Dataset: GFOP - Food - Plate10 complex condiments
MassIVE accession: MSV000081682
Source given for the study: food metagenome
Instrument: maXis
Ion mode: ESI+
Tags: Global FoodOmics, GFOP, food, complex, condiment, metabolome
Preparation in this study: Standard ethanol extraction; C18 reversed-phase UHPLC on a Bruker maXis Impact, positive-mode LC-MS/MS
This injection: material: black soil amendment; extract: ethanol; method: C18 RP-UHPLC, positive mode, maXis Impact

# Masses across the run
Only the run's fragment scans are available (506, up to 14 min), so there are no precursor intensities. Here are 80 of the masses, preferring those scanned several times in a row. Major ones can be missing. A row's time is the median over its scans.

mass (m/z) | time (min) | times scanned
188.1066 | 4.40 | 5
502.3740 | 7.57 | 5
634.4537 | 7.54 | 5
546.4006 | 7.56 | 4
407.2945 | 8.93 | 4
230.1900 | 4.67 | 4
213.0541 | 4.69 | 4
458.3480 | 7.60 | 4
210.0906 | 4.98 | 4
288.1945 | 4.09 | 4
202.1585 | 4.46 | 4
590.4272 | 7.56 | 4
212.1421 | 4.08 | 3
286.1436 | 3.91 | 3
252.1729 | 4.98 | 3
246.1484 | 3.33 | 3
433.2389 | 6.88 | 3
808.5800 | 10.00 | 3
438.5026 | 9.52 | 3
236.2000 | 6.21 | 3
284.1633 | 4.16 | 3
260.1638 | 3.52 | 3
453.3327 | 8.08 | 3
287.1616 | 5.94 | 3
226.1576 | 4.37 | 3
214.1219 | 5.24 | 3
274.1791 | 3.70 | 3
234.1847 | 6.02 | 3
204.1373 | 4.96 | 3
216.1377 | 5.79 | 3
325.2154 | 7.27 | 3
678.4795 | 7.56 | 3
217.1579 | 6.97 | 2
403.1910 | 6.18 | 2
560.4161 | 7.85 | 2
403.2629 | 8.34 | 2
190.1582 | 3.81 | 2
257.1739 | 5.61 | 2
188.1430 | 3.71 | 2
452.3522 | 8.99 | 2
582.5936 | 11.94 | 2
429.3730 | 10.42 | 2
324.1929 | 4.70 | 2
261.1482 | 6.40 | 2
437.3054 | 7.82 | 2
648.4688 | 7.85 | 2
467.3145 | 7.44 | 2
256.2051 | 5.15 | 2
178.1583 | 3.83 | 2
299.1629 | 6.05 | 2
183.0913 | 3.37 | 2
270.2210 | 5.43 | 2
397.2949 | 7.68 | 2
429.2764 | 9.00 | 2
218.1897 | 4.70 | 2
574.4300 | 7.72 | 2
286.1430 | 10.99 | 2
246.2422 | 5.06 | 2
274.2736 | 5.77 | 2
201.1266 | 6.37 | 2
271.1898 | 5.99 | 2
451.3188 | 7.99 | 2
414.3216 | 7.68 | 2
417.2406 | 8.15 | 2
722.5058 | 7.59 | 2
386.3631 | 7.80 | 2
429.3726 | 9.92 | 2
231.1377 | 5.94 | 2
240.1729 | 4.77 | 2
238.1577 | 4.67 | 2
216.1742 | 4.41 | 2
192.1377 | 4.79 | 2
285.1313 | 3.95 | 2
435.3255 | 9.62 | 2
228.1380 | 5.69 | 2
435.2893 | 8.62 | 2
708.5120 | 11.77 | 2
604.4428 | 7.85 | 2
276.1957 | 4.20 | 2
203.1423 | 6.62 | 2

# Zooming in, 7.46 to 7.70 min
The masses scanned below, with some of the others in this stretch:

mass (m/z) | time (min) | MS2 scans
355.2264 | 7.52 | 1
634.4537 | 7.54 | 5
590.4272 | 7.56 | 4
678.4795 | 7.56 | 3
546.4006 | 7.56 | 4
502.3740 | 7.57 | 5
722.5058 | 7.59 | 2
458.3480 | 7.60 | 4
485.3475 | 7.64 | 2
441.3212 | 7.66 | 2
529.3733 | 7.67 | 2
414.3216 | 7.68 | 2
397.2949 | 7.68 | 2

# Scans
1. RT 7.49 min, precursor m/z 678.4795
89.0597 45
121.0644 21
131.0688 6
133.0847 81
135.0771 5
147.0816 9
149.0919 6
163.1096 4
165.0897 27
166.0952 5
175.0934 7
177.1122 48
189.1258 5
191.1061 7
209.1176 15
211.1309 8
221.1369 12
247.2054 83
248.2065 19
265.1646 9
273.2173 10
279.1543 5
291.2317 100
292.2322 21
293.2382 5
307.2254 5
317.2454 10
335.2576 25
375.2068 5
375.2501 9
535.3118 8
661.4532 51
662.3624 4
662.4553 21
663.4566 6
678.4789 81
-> [M+NH4]+ of C35H64O11; a weak lead is CCCCCCCCCc1ccc(OCCOCCOCCOCCOCCOCCOCCOCCOCCOCCO)cc1 or something close to it. Confidence 0.51.
Possible structures for C35H64O11 [M+NH4]+ (probability):
- 27% CCCCCCCCCc1ccc(OCCOCCOCCOCCOCCOCCOCCOCCOCCOCCO)cc1
- 16% CCCCCCC(C)(C)c1ccc(OCCOCCOCCOCCOCCOCCOCCOCCOCCOCCO)cc1
- 4% CC(C)CC(C)CC(C)c1ccc(OCCOCCOCCOCCOCCOCCOCCOCCOCCOCCO)cc1
- 53% not listed
Fragment ions:
- 89.0597 = C4H9O2+
- 121.0644 = C8H9O+
- 177.1122 = C8H17O4+
- 191.1061 = C12H15O2+
- 209.1176 = C12H17O3+
- 221.1369 = C10H21O5+
- 247.2054 = C17H27O+
- 265.1646 = C12H25O6+
- 291.2317 = C19H31O2+
- 307.2254 = C19H31O3+
- 317.2454 = C21H33O2+
- 335.2576 = C21H35O3+
- 535.3118 = C26H47O11+
- 661.4532 = C35H65O11+
- 678.4789 = precursor

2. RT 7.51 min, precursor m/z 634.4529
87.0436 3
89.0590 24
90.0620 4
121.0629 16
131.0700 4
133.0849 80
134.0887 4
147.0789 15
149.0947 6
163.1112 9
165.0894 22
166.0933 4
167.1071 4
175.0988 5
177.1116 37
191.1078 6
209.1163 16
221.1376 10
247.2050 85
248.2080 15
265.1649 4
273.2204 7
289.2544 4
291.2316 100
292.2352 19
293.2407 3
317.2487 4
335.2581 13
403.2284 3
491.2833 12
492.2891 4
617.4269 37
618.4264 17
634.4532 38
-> [M+NH4]+ of C33H60O10. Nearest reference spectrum Nonoxynol-9, CCCCCCCCCc1ccc(OCCOCCOCCOCCOCCOCCOCCOCCOCCO)cc1; the fit is partial, so an isomer is as likely. Compound class: Benzenoids > Phenol ethers.
Fragment ions:
- 87.0436 = C4H7O2+
- 89.0590 = C4H9O2+
- 131.0700 = C6H11O3+
- 133.0849 = C6H13O3+
- 163.1112 = C11H15O+
- 177.1116 = C8H17O4+
- 209.1163 = C12H17O3+
- 221.1376 = C10H21O5+
- 247.2050 = C17H27O+
- 273.2204 = C19H29O+
- 291.2316 = C19H31O2+
- 335.2581 = C21H35O3+
- 491.2833 = C24H43O10+
- 617.4269 = C33H61O10+
- 634.4532 = precursor

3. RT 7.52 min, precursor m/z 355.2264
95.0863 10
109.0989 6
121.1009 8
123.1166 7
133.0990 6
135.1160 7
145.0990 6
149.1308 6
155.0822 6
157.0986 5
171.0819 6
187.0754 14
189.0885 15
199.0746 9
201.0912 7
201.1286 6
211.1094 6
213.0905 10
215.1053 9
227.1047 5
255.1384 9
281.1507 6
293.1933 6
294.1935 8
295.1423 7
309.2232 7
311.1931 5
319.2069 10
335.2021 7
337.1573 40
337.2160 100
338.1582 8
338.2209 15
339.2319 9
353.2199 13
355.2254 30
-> Composition C23H31O3+; not identified further. Confidence 0.98.
Fragment ions:
- 95.0863 = C7H11+
- 121.1009 = C9H13+
- 123.1166 = C9H15+
- 135.1160 = C10H15+
- 187.0754 = C12H11O2+
- 199.0746 = C13H11O2+
- 201.0912 = C13H13O2+
- 213.0905 = C14H13O2+
- 215.1053 = C14H15O2+
- 255.1384 = C17H19O2+
- 319.2069 = C23H27O+
- 337.2160 = C23H29O2+

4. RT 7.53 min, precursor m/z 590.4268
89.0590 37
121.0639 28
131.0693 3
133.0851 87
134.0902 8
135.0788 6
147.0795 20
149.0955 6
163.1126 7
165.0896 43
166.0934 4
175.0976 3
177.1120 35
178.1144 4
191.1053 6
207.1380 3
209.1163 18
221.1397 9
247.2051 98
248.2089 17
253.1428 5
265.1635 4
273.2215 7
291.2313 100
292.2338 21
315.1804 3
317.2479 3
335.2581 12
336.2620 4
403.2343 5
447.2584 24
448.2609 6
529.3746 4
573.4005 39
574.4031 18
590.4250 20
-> [M+NH4]+ of C31H56O9; a weak lead is CCCCCCCCCc1ccc(OCCOCCOCCOCCOCCOCCOCCOCCO)cc1 or something close to it. Confidence 0.52. Likely class: Benzene and substituted derivatives.
Possible structures for C31H56O9 [M+NH4]+ (probability):
- 19% CCCCCCC(C)(C)c1ccc(OCCOCCOCCOCCOCCOCCOCCOCCO)cc1
- 19% CCCCCCCCCc1ccc(OCCOCCOCCOCCOCCOCCOCCOCCO)cc1
- 62% not listed
Fragment ions:
- 121.0639 = C8H9O+
- 147.0795 = C10H11O+
- 149.0955 = C10H13O+
- 163.1126 = C11H15O+
- 191.1053 = C12H15O2+
- 209.1163 = C12H17O3+
- 247.2051 = C17H27O+
- 253.1428 = C14H21O4+
- 273.2215 = C19H29O+
- 291.2313 = C19H31O2+
- 403.2343 = C20H35O8+
- 447.2584 = C22H39O9+
- 573.4005 = C31H57O9+
- 590.4250 = precursor

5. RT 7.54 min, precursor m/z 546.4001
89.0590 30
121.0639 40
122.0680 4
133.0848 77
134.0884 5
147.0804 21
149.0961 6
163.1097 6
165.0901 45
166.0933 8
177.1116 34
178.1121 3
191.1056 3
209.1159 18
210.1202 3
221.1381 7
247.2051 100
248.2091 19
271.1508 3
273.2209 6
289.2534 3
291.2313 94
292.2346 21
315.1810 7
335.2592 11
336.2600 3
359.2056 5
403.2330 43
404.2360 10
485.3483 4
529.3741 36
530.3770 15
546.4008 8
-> [M+NH4]+ of C29H52O8; a weak lead is CCCCCCCCCc1ccc(OCCOCCOCCOCCOCCOCCOCCO)cc1 or something close to it. Confidence 0.52.
Possible structures for C29H52O8 [M+NH4]+ (probability):
- 22% CCCCCCCCCc1ccc(OCCOCCOCCOCCOCCOCCOCCO)cc1
- 18% CCCCCCC(C)(C)c1ccc(OCCOCCOCCOCCOCCOCCOCCO)cc1
- 60% not listed
Fragment ions:
- 121.0639 = C8H9O+
- 147.0804 = C10H11O+
- 149.0961 = C10H13O+
- 165.0901 = C10H13O2+
- 209.1159 = C12H17O3+
- 247.2051 = C17H27O+
- 273.2209 = C19H29O+
- 291.2313 = C19H31O2+
- 315.1810 = C16H27O6+
- 359.2056 = C18H31O7+
- 403.2330 = C20H35O8+
- 529.3741 = C29H53O8+
- 546.4008 = precursor

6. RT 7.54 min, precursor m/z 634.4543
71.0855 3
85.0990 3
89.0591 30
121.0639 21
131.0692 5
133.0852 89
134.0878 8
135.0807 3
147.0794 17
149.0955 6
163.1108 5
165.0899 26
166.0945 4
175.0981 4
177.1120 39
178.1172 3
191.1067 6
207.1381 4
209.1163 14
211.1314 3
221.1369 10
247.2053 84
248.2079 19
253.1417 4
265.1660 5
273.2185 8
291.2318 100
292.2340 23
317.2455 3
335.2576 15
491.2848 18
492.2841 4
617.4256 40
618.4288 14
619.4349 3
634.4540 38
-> C33H60O10, [M+NH4]+: Nonoxynol-9 or an isomer (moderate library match). CCCCCCCCCc1ccc(OCCOCCOCCOCCOCCOCCOCCOCCOCCO)cc1.
Fragment ions:
- 71.0855 = C5H11+
- 89.0591 = C4H9O2+
- 121.0639 = C8H9O+
- 131.0692 = C6H11O3+
- 133.0852 = C6H13O3+
- 135.0807 = C9H11O+
- 147.0794 = C10H11O+
- 149.0955 = C10H13O+
- 163.1108 = C11H15O+
- 165.0899 = C10H13O2+
- 177.1120 = C8H17O4+
- 191.1067 = C12H15O2+
- 209.1163 = C12H17O3+
- 211.1314 = C12H19O3+
- 221.1369 = C10H21O5+
- 247.2053 = C17H27O+
- 291.2318 = C19H31O2+
- 335.2576 = C21H35O3+
- 491.2848 = C24H43O10+
- 617.4256 = C33H61O10+
- 634.4540 = precursor

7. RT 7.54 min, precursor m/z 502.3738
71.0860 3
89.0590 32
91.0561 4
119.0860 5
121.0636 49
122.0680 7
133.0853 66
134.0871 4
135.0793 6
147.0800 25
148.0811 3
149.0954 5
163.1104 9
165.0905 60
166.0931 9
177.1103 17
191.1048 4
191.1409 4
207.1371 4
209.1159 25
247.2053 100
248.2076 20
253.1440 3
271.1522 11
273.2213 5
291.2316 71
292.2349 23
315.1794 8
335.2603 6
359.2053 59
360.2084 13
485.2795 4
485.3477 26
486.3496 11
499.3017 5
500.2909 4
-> [M+NH4]+ of C27H48O7; a weak lead is CCCCCCCCCc1ccc(OCCOCCOCCOCCOCCOCCO)cc1 or something close to it. Confidence 0.51.
Possible structures for C27H48O7 [M+NH4]+ (probability):
- 37% CCCCCCCCCc1ccc(OCCOCCOCCOCCOCCOCCO)cc1
- 29% CCCCCCC(C)(C)c1ccc(OCCOCCOCCOCCOCCOCCO)cc1
- 4% CCC(C)CCC(CC)c1ccc(OCCOCCOCCOCCOCCOCCO)cc1
- 30% not listed
Fragment ions:
- 119.0860 = C9H11+
- 147.0800 = C10H11O+
- 149.0954 = C10H13O+
- 165.0905 = C10H13O2+
- 209.1159 = C12H17O3+
- 247.2053 = C17H27O+
- 271.1522 = C14H23O5+
- 273.2213 = C19H29O+
- 315.1794 = C16H27O6+
- 359.2053 = C18H31O7+
- 485.3477 = C27H49O7+

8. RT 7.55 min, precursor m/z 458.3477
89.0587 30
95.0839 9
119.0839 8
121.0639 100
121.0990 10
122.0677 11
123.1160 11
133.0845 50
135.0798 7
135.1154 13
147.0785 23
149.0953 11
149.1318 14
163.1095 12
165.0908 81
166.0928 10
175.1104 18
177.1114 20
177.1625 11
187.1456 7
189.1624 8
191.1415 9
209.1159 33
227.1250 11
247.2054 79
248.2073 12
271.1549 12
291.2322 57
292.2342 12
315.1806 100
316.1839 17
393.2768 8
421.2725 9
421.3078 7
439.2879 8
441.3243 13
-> Ion C25H48NO6+, likely [M+NH4]+ of C25H44O6; structure open. Confidence 0.94. Likely class: Benzene and substituted derivatives.
Possible structures for C25H44O6 [M+NH4]+ (probability):
- 28% CCCCCCC(C)(C)c1ccc(OCCOCCOCCOCCOCCO)cc1
- 14% CCCCCCCCCc1ccc(OCCOCCOCCOCCOCCO)cc1
- 58% not listed
Fragment ions:
- 121.0639 = C8H9O+
- 123.1160 = C9H15+
- 135.0798 = C9H11O+
- 149.0953 = C10H13O+
- 149.1318 = C11H17+
- 165.0908 = C10H13O2+
- 177.1625 = C13H21+
- 189.1624 = C14H21+
- 209.1159 = C12H17O3+
- 247.2054 = C17H27O+
- 271.1549 = C14H23O5+
- 315.1806 = C16H27O6+

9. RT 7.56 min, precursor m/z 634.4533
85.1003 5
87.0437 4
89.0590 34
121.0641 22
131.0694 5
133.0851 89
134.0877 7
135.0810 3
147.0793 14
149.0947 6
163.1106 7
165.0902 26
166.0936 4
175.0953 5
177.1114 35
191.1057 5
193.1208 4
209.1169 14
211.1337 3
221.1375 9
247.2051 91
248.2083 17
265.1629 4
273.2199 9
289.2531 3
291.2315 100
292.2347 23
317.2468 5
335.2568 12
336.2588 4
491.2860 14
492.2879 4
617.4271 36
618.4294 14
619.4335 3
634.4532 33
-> Tentative: Nonoxynol-9 (C33H60O10, [M+NH4]+), C(COCCO)OCCOCCOCCOCCOCCOCCOCCOc1ccc(CCCCCCCCC)cc1, or a close isomer.
Fragment ions:
- 85.1003 = C6H13+
- 87.0437 = C4H7O2+
- 89.0590 = C4H9O2+
- 121.0641 = C8H9O+
- 131.0694 = C6H11O3+
- 133.0851 = C6H13O3+
- 135.0810 = C9H11O+
- 163.1106 = C11H15O+
- 165.0902 = C10H13O2+
- 175.0953 = C8H15O4+
- 177.1114 = C8H17O4+
- 191.1057 = C12H15O2+
- 209.1169 = C12H17O3+
- 211.1337 = C12H19O3+
- 221.1375 = C10H21O5+
- 247.2051 = C17H27O+
- 273.2199 = C19H29O+
- 291.2315 = C19H31O2+
- 335.2568 = C21H35O3+
- 491.2860 = C24H43O10+
- 617.4271 = C33H61O10+
- 634.4532 = precursor

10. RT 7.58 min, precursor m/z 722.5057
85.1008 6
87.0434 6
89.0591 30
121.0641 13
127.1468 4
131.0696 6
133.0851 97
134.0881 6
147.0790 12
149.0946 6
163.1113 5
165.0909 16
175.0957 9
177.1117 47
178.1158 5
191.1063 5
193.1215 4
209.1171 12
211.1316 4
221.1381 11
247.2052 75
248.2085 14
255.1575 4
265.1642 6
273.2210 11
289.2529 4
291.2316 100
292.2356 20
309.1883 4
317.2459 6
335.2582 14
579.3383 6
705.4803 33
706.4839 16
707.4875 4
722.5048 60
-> [M+NH4]+ of C37H68O12; a weak lead is CCCCCCCCCc1ccc(OCCOCCOCCOCCOCCOCCOCCOCCOCCOCCOCCO)cc1 or something close to it. Confidence 0.52. Likely class: Phenol ethers.
Possible structures for C37H68O12 [M+NH4]+ (probability):
- 39% CCCCCCCCCc1ccc(OCCOCCOCCOCCOCCOCCOCCOCCOCCOCCOCCO)cc1
- 5% CCCCCCC(C)(C)c1ccc(OCCOCCOCCOCCOCCOCCOCCOCCOCCOCCOCCO)cc1
- 5% CCC(C)CCC(CC)c1ccc(OCCOCCOCCOCCOCCOCCOCCOCCOCCOCCOCCO)cc1
- 4% CCCCCC(C)(CC)c1ccc(OCCOCCOCCOCCOCCOCCOCCOCCOCCOCCOCCO)cc1
- 47% not listed
Fragment ions:
- 85.1008 = C6H13+
- 87.0434 = C4H7O2+
- 89.0591 = C4H9O2+
- 121.0641 = C8H9O+
- 131.0696 = C6H11O3+
- 133.0851 = C6H13O3+
- 163.1113 = C11H15O+
- 165.0909 = C10H13O2+
- 175.0957 = C8H15O4+
- 177.1117 = C8H17O4+
- 191.1063 = C12H15O2+
- 193.1215 = C12H17O2+
- 209.1171 = C12H17O3+
- 221.1381 = C10H21O5+
- 247.2052 = C17H27O+
- 265.1642 = C12H25O6+
- 273.2210 = C19H29O+
- 291.2316 = C19H31O2+
- 317.2459 = C21H33O2+
- 335.2582 = C21H35O3+
- 579.3383 = C28H51O12+
- 705.4803 = C37H69O12+
- 722.5048 = precursor

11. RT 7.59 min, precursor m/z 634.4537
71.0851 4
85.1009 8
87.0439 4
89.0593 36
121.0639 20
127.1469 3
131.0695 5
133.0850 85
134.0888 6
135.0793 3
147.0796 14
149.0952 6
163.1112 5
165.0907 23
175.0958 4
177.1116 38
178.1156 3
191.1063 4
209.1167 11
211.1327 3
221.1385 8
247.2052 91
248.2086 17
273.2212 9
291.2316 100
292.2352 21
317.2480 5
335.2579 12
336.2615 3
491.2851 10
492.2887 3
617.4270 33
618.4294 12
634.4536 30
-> Formula C33H60O10, ion [M+NH4]+. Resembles Nonoxynol-9 (CCCCCCCCCc1ccc(OCCOCCOCCOCCOCCOCCOCCOCCOCCO)cc1) but not peak for peak; possibly an isomer. Compound class: Benzenoids > Phenol ethers.
Fragment ions:
- 71.0851 = C5H11+
- 85.1009 = C6H13+
- 87.0439 = C4H7O2+
- 89.0593 = C4H9O2+
- 121.0639 = C8H9O+
- 131.0695 = C6H11O3+
- 133.0850 = C6H13O3+
- 147.0796 = C10H11O+
- 149.0952 = C10H13O+
- 163.1112 = C11H15O+
- 165.0907 = C10H13O2+
- 175.0958 = C8H15O4+
- 177.1116 = C8H17O4+
- 191.1063 = C12H15O2+
- 209.1167 = C12H17O3+
- 211.1327 = C12H19O3+
- 221.1385 = C10H21O5+
- 247.2052 = C17H27O+
- 273.2212 = C19H29O+
- 291.2316 = C19H31O2+
- 335.2579 = C21H35O3+
- 491.2851 = C24H43O10+
- 617.4270 = C33H61O10+
- 634.4536 = precursor

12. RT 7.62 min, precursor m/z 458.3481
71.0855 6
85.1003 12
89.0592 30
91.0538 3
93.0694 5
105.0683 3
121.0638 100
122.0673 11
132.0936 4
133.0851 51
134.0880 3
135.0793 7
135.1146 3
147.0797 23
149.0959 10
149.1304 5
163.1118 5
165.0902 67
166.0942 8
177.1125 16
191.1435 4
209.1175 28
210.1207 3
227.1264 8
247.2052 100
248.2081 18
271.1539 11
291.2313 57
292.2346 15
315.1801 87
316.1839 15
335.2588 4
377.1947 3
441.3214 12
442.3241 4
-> Ion C25H48NO6+, likely [M+NH4]+ of C25H44O6; structure open. Confidence 0.96. Likely class: Benzene and substituted derivatives.
Possible structures for C25H44O6 [M+NH4]+ (probability):
- 43% CCCCCCC(C)(C)c1ccc(OCCOCCOCCOCCOCCO)cc1
- 11% CCCCCCCCCc1ccc(OCCOCCOCCOCCOCCO)cc1
- 4% CCCCCC(C)(CC)c1ccc(OCCOCCOCCOCCOCCO)cc1
- 4% CCC(C)CCC(CC)c1ccc(OCCOCCOCCOCCOCCO)cc1
- 38% not listed
Fragment ions:
- 71.0855 = C5H11+
- 85.1003 = C6H13+
- 93.0694 = C7H9+
- 121.0638 = C8H9O+
- 135.0793 = C9H11O+
- 147.0797 = C10H11O+
- 149.0959 = C10H13O+
- 163.1118 = C11H15O+
- 165.0902 = C10H13O2+
- 191.1435 = C13H19O+
- 209.1175 = C12H17O3+
- 227.1264 = C12H19O4+
- 247.2052 = C17H27O+
- 271.1539 = C14H23O5+
- 315.1801 = C16H27O6+
- 441.3214 = C25H45O6+

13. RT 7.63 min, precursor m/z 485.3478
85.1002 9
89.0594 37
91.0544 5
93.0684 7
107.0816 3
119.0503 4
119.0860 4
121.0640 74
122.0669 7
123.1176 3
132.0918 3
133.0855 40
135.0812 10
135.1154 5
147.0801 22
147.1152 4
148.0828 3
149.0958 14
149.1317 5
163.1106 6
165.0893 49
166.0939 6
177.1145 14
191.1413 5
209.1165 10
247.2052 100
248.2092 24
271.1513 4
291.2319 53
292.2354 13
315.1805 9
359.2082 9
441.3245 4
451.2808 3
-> Appears at about the same time as scan 7, and the two masses fit one molecule, C27H48O7, as [M+NH4]+ there and [M+H]+ here. The ion is then C27H49O7+.
Possible structures for C27H48O7 [M+H]+ (probability):
- 44% CCCCCCCCCc1ccc(OCCOCCOCCOCCOCCOCCO)cc1
- 11% CCCCCCC(C)(C)c1ccc(OCCOCCOCCOCCOCCOCCO)cc1
- 9% CCCCCCCCCc1ccccc1OCCOCCOCCOCCOCCOCCO
- 5% CCC(C)CCC(CC)c1ccc(OCCOCCOCCOCCOCCOCCO)cc1
- 31% not listed
Fragment ions:
- 85.1002 = C6H13+
- 91.0544 = C7H7+
- 121.0640 = C8H9O+
- 135.0812 = C9H11O+
- 147.0801 = C10H11O+
- 149.0958 = C10H13O+
- 149.1317 = C11H17+
- 163.1106 = C11H15O+
- 209.1165 = C12H17O3+
- 247.2052 = C17H27O+
- 291.2319 = C19H31O2+
- 315.1805 = C16H27O6+
- 359.2082 = C18H31O7+

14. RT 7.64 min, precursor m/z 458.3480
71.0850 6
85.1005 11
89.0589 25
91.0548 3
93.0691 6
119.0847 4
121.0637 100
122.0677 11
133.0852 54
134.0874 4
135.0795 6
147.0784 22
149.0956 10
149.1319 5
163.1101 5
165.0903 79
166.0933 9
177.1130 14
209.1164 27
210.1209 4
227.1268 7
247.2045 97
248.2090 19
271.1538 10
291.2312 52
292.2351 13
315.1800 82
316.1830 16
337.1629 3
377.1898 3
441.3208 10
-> Ion C25H48NO6+, likely [M+NH4]+ of C25H44O6; structure open. Confidence 0.97. Likely class: Benzene and substituted derivatives.
Possible structures for C25H44O6 [M+NH4]+ (probability):
- 43% CCCCCCC(C)(C)c1ccc(OCCOCCOCCOCCOCCO)cc1
- 11% CCCCCCCCCc1ccc(OCCOCCOCCOCCOCCO)cc1
- 4% CCCCCC(C)(CC)c1ccc(OCCOCCOCCOCCOCCO)cc1
- 4% CCC(C)CCC(CC)c1ccc(OCCOCCOCCOCCOCCO)cc1
- 38% not listed
Fragment ions:
- 71.0850 = C5H11+
- 85.1005 = C6H13+
- 93.0691 = C7H9+
- 121.0637 = C8H9O+
- 135.0795 = C9H11O+
- 149.0956 = C10H13O+
- 149.1319 = C11H17+
- 165.0903 = C10H13O2+
- 209.1164 = C12H17O3+
- 227.1268 = C12H19O4+
- 247.2045 = C17H27O+
- 271.1538 = C14H23O5+
- 315.1800 = C16H27O6+
- 441.3208 = C25H45O6+

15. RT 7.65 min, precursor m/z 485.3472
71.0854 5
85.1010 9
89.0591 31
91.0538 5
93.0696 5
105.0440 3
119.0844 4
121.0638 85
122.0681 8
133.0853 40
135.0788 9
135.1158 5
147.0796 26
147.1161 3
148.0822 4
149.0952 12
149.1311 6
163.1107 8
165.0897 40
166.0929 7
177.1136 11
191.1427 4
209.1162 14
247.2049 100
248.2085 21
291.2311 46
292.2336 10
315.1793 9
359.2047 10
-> Comes out with scan 7, and the two masses fit one molecule, C27H48O7, as [M+NH4]+ there and [M+H]+ here. So this ion is probably C27H49O7+.
Possible structures for C27H48O7 [M+H]+ (probability):
- 44% CCCCCCCCCc1ccc(OCCOCCOCCOCCOCCOCCO)cc1
- 11% CCCCCCC(C)(C)c1ccc(OCCOCCOCCOCCOCCOCCO)cc1
- 9% CCCCCCCCCc1ccccc1OCCOCCOCCOCCOCCOCCO
- 5% CCC(C)CCC(CC)c1ccc(OCCOCCOCCOCCOCCOCCO)cc1
- 31% not listed
Fragment ions:
- 71.0854 = C5H11+
- 85.1010 = C6H13+
- 91.0538 = C7H7+
- 93.0696 = C7H9+
- 121.0638 = C8H9O+
- 135.1158 = C10H15+
- 147.0796 = C10H11O+
- 149.0952 = C10H13O+
- 163.1107 = C11H15O+
- 209.1162 = C12H17O3+
- 247.2049 = C17H27O+
- 291.2311 = C19H31O2+
- 315.1793 = C16H27O6+
- 359.2047 = C18H31O7+

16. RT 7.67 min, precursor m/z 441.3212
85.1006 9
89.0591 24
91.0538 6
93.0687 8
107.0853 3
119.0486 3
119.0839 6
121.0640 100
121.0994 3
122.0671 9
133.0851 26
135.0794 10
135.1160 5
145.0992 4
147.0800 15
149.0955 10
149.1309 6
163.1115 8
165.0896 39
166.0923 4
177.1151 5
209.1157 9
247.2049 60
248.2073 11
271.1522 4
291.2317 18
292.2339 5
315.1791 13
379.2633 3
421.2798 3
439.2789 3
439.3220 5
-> Comes out with scan 8, and together they fit one molecule, C25H44O6, as [M+NH4]+ there and [M+H]+ here. [M+H]+ of C25H44O6; a weak lead is CCCCCCCCCc1ccc(OCCOCCOCCOCCOCCO)cc1 or something close to it. Confidence 0.52. Likely class: Phenol ethers.
Possible structures for C25H44O6 [M+H]+ (probability):
- 21% CCCCCCCCCc1ccc(OCCOCCOCCOCCOCCO)cc1
- 9% CCCCCCC(C)(C)c1ccc(OCCOCCOCCOCCOCCO)cc1
- 4% CCC(C)CCC(CC)c1ccc(OCCOCCOCCOCCOCCO)cc1
- 66% not listed
Fragment ions:
- 85.1006 = C6H13+
- 91.0538 = C7H7+
- 121.0640 = C8H9O+
- 135.0794 = C9H11O+
- 135.1160 = C10H15+
- 147.0800 = C10H11O+
- 149.0955 = C10H13O+
- 163.1115 = C11H15O+
- 247.2049 = C17H27O+
- 271.1522 = C14H23O5+
- 291.2317 = C19H31O2+
- 315.1791 = C16H27O6+

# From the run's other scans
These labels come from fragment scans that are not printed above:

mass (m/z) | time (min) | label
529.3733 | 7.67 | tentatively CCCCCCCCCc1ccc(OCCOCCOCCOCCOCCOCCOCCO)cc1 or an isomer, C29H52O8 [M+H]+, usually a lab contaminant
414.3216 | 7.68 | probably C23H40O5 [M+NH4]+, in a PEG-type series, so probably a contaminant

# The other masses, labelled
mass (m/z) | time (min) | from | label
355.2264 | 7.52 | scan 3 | C23H31O3+
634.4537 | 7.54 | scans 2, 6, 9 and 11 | tentatively Nonoxynol-9 or an isomer, C33H60O10 [M+NH4]+, usually a lab contaminant
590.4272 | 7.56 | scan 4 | tentatively CCCCCCCCCc1ccc(OCCOCCOCCOCCOCCOCCOCCOCCO)cc1 or an isomer, C31H56O9 [M+NH4]+, usually a lab contaminant
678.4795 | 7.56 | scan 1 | tentatively CCCCCCCCCc1ccc(OCCOCCOCCOCCOCCOCCOCCOCCOCCOCCO)cc1 or an isomer, C35H64O11 [M+NH4]+, usually a lab contaminant
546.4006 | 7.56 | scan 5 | tentatively CCCCCCCCCc1ccc(OCCOCCOCCOCCOCCOCCOCCO)cc1 or an isomer, C29H52O8 [M+NH4]+, usually a lab contaminant
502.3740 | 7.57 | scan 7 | tentatively CCCCCCCCCc1ccc(OCCOCCOCCOCCOCCOCCO)cc1 or an isomer, C27H48O7 [M+NH4]+, usually a lab contaminant
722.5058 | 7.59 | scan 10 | tentatively CCCCCCCCCc1ccc(OCCOCCOCCOCCOCCOCCOCCOCCOCCOCCOCCO)cc1 or an isomer, C37H68O12 [M+NH4]+, usually a lab contaminant
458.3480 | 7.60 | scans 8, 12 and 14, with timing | probably [M+NH4]+ of the molecule that gives 441.3212 (tentatively CCCCCCCCCc1ccc(OCCOCCOCCOCCOCCO)cc1 or an isomer), usually a lab contaminant
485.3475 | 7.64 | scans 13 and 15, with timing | probably [M+H]+ of the molecule that gives 502.3740 (tentatively CCCCCCCCCc1ccc(OCCOCCOCCOCCOCCOCCO)cc1 or an isomer), usually a lab contaminant
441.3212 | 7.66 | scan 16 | tentatively CCCCCCCCCc1ccc(OCCOCCOCCOCCOCCO)cc1 or an isomer, C25H44O6 [M+H]+, usually a lab contaminant
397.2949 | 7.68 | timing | probably [M+H]+ of the molecule that gives 414.3216 (C23H40O5), in a PEG-type series, so probably a contaminant

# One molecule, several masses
- At 7.57 min, 2 masses probably come from one molecule, tentatively CCCCCCCCCc1ccc(OCCOCCOCCOCCOCCOCCO)cc1 or an isomer (C27H48O7), usually a lab contaminant: 502.3740 [M+NH4]+ and 485.3475 [M+H]+.
- At 7.66 min, 2 masses probably come from one molecule, tentatively CCCCCCCCCc1ccc(OCCOCCOCCOCCOCCO)cc1 or an isomer (C25H44O6), usually a lab contaminant: 441.3212 [M+H]+ and 458.3480 [M+NH4]+.
- At 7.68 min, 2 masses probably come from one molecule, C23H40O5, in a PEG-type series, so probably a contaminant: 414.3216 [M+NH4]+ and 397.2949 [M+H]+.